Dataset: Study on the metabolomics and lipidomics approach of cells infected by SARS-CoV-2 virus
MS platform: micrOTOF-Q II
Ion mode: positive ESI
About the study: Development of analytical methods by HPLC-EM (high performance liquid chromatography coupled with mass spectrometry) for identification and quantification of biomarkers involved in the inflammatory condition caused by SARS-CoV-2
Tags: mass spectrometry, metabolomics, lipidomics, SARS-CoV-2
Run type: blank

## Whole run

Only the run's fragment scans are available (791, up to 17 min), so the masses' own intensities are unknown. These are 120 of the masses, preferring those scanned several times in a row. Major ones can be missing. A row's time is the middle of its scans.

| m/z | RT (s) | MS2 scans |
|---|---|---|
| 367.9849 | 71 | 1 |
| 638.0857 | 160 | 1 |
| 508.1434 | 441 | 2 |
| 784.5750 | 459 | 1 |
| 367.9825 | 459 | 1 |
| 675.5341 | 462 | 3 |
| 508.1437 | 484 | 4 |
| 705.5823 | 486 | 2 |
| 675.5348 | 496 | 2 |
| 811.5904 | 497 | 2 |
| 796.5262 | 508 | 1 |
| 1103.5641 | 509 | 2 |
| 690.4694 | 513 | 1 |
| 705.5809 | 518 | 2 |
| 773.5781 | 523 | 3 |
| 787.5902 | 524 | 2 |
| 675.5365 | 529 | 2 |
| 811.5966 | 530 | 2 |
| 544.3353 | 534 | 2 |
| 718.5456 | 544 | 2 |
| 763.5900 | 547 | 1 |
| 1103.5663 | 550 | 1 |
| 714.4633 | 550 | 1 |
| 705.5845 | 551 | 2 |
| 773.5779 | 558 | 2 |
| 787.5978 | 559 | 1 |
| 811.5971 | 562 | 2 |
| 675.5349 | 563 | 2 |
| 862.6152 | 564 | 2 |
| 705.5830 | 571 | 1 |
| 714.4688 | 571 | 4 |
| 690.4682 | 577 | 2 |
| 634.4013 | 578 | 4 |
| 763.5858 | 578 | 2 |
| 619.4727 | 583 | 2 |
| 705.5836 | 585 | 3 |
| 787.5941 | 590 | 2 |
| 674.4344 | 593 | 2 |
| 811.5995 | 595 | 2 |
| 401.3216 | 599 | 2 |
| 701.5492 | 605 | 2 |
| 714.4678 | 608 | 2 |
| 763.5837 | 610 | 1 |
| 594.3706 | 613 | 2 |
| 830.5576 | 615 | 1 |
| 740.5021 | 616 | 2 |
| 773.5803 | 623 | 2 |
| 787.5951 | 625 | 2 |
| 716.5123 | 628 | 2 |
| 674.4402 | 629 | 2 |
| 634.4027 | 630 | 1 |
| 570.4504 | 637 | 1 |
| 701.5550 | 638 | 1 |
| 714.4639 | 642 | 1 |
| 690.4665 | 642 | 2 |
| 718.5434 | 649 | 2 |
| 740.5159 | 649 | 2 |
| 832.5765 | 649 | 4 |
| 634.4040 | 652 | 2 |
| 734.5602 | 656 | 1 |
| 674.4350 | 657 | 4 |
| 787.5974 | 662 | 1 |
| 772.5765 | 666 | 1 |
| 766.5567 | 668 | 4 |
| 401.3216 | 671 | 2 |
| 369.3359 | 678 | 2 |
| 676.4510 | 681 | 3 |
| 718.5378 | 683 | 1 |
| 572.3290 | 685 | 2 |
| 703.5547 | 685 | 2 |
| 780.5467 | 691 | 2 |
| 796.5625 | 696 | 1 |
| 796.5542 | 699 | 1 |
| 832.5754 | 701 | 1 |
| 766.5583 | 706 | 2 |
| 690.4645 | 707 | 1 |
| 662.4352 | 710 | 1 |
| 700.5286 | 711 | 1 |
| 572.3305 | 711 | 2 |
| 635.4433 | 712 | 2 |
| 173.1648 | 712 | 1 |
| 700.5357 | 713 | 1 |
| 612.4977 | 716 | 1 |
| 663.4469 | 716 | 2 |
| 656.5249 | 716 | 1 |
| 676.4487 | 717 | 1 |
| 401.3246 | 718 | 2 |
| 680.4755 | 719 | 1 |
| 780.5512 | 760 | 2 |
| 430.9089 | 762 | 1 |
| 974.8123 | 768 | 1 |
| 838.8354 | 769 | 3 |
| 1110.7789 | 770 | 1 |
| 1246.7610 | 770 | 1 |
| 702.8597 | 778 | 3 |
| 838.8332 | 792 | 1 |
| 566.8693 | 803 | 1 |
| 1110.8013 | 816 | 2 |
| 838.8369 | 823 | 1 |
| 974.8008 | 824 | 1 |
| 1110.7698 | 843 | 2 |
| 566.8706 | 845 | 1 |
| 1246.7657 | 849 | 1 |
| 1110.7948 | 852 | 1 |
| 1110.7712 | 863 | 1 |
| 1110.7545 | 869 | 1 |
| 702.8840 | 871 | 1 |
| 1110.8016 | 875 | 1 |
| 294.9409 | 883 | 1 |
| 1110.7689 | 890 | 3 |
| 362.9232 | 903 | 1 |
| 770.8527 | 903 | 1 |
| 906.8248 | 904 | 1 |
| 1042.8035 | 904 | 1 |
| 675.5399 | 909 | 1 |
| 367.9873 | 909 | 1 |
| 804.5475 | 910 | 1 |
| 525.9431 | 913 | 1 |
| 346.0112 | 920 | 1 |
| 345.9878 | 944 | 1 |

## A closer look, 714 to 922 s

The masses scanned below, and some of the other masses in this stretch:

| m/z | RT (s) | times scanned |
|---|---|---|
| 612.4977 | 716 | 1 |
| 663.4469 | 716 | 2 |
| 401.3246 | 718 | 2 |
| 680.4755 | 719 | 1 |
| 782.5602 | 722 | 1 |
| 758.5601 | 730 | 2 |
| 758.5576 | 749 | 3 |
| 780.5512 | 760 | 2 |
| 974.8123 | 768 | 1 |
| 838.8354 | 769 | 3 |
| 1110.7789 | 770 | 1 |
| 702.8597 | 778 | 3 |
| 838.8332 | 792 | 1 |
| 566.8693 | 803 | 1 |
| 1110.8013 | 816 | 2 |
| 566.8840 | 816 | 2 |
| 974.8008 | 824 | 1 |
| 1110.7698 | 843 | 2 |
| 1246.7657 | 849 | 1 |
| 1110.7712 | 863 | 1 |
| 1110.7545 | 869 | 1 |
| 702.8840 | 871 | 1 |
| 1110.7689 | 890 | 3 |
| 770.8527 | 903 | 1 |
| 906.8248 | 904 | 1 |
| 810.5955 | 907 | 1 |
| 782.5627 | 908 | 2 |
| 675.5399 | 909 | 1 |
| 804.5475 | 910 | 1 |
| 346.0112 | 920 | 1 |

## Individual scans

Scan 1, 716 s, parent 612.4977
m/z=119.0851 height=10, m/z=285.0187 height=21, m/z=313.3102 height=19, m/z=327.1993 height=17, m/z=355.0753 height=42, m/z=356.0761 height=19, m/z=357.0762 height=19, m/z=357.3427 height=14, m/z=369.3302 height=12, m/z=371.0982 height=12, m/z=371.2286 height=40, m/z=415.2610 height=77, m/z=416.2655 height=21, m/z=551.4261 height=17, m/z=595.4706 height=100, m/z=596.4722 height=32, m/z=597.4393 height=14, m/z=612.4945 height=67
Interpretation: Losses from the precursor: NH3 to 595.4706. By mass alone: 119.0851 C9H11+. No confident formula. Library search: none.

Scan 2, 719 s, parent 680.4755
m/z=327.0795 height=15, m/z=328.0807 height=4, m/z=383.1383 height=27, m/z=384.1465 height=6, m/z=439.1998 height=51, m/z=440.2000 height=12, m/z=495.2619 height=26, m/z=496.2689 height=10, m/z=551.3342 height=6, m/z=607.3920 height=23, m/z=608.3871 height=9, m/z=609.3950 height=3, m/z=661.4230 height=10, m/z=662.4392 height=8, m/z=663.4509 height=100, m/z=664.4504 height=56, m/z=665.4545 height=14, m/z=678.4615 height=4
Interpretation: Likely Tris(2,4-di-tert-butylphenyl)phosphate, CC(C)(C)c1ccc(OP(=O)(Oc2ccc(C(C)(C)C)cc2C(C)(C)C)Oc2ccc(C(C)(C)C)cc2C(C)(C)C)c(C(C)(C)C)c1 (C42H63O4P, [M+NH4]+). Likely class: Organic phosphoric acids and derivatives.
Assigned peaks: 663.4509 C42H64O4P+; 496.2689 C30H41O4P+•; 495.2619 C30H40O4P+; 439.1998 C26H32O4P+; 383.1383 C22H24O4P+
Candidates for C42H63O4P [M+NH4]+, with the chance of each: 74% Tris(2,4-di-tert-butylphenyl)phosphate, CC(C)(C)c1ccc(OP(=O)(Oc2ccc(C(C)(C)C)cc2C(C)(C)C)Oc2ccc(C(C)(C)C)cc2C(C)(C)C)c(C(C)(C)C)c1; 26% not listed

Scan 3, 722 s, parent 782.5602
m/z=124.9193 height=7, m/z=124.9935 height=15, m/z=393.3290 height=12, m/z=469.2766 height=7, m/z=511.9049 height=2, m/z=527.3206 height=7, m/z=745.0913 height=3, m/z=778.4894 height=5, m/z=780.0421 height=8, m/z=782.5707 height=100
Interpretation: Best ion formula, uncertain: C44H81NO8P+. This scan alone may not settle the call.

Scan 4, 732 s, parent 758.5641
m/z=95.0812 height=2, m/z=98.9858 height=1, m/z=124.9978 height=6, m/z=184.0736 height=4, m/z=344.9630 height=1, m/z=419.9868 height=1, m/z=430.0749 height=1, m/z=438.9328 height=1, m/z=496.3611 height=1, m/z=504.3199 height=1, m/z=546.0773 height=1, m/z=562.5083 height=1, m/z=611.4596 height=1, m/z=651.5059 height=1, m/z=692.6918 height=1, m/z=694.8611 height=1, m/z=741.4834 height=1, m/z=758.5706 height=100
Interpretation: Fragments are those of a phosphatidylcholine. Mass fits PC 34:2, C42H80NO8P, as [M+H]+.
Assigned peaks: 758.5706 precursor; 651.5059 C39H72O5P+

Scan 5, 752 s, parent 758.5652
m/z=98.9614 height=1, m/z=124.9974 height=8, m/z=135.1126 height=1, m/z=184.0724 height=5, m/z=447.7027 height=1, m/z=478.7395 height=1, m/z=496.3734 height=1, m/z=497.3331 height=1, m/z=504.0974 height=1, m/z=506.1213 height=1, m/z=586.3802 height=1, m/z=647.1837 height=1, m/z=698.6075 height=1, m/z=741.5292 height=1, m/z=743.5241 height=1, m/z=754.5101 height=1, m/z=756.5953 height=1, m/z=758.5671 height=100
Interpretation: Lipid: PC 34:2 (C42H80NO8P, [M+H]+).
Assigned peaks: 758.5671 precursor; 586.3802 C31H57NO7P+; 497.3331 C28H50O5P+; 496.3734 C25H55NO6P+; 184.0724 C5H15NO4P+

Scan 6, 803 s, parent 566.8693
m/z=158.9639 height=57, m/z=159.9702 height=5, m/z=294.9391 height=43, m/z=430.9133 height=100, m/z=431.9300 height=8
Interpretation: Likely inorganic or metal-containing ion.

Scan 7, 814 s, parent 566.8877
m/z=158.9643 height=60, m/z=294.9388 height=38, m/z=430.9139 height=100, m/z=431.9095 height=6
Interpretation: Likely salt cluster ion.

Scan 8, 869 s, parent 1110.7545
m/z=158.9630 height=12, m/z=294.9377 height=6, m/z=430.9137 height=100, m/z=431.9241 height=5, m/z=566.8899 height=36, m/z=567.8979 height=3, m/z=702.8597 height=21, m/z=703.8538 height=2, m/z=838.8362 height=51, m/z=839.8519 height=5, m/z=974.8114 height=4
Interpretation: Reads as salt cluster ion (C13H15N2O33Na15K+).

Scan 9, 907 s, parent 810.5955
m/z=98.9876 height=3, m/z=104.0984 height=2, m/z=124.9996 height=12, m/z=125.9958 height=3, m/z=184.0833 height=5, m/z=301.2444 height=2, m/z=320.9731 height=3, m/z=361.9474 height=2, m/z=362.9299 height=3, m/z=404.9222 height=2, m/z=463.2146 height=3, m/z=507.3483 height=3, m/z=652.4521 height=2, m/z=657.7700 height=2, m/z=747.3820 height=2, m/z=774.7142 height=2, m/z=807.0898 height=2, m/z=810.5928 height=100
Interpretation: Tentatively the lipid PC 38:4 (C46H84NO8P, [M+H]+).

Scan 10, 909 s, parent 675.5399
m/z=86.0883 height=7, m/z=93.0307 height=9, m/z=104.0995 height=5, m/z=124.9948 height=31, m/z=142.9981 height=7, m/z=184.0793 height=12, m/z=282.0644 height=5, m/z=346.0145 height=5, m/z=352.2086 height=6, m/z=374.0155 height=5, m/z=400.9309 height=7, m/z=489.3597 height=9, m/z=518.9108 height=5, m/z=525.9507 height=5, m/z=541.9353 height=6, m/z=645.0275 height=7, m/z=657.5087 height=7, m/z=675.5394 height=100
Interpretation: Best ion formula, uncertain: C37H76N2O6P+.

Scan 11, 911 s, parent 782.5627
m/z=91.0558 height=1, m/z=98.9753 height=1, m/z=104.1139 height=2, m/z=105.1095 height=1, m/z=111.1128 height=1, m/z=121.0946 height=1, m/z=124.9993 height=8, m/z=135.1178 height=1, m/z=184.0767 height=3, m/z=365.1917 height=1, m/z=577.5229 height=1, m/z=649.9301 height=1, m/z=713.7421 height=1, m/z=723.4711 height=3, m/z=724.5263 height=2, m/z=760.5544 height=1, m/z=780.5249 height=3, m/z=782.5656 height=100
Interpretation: Likely formula C44H80NO8P ([M+H]+, ion C44H81NO8P+).

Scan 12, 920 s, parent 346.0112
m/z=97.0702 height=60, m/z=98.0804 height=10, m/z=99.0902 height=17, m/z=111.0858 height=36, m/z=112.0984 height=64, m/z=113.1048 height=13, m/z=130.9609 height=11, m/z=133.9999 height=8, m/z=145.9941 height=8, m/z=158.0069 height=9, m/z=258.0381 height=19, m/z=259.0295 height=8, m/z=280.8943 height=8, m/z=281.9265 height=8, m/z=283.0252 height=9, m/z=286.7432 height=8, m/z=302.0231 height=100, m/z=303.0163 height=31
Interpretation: Losses from the precursor: CO2 to 302.0231. By mass alone: 99.0902 C5H11N2+. No confident formula. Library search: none.

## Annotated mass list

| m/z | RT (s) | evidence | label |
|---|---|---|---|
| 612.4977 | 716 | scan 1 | unknown |
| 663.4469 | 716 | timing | probably [M+H]+ of the molecule that gives 680.4755 (likely Tris(2,4-di-tert-butylphenyl)phosphate), usually a lab contaminant |
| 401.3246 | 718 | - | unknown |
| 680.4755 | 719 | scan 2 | likely Tris(2,4-di-tert-butylphenyl)phosphate, C42H63O4P [M+NH4]+, usually a lab contaminant |
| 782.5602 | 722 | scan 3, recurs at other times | tentatively C44H81NO8P+ (perhaps background, or a peak's tail) |
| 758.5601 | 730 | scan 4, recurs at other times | PC 34:2, C42H80NO8P [M+H]+ (perhaps background, or a peak's tail) |
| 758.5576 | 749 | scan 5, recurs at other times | PC 34:2, C42H80NO8P [M+H]+ (perhaps background, or a peak's tail) |
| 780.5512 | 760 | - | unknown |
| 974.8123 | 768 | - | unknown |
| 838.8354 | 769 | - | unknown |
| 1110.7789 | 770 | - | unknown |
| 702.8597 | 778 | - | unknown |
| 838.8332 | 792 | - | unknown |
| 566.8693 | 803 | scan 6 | probably an inorganic or metal-containing ion |
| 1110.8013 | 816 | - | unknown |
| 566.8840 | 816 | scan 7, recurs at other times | probably a salt cluster ion (perhaps background, or a peak's tail) |
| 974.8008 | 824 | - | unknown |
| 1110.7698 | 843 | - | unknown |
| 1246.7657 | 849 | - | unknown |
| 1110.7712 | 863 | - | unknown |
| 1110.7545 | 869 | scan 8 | probably a salt cluster ion |
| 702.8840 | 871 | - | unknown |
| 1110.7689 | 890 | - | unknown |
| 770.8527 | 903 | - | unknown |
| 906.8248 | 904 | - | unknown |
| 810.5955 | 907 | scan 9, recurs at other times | tentatively PC 38:4, C46H84NO8P [M+H]+ (perhaps background, or a peak's tail) |
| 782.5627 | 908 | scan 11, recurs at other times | probably C44H80NO8P [M+H]+ (perhaps background, or a peak's tail) |
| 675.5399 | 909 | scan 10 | tentatively C37H76N2O6P+ |
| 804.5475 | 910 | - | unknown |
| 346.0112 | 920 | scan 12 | unknown |

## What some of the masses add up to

- At 719 s, 2 masses probably come from one molecule, likely Tris(2,4-di-tert-butylphenyl)phosphate (C42H63O4P), usually a lab contaminant: 680.4755 [M+NH4]+ and 663.4469 [M+H]+.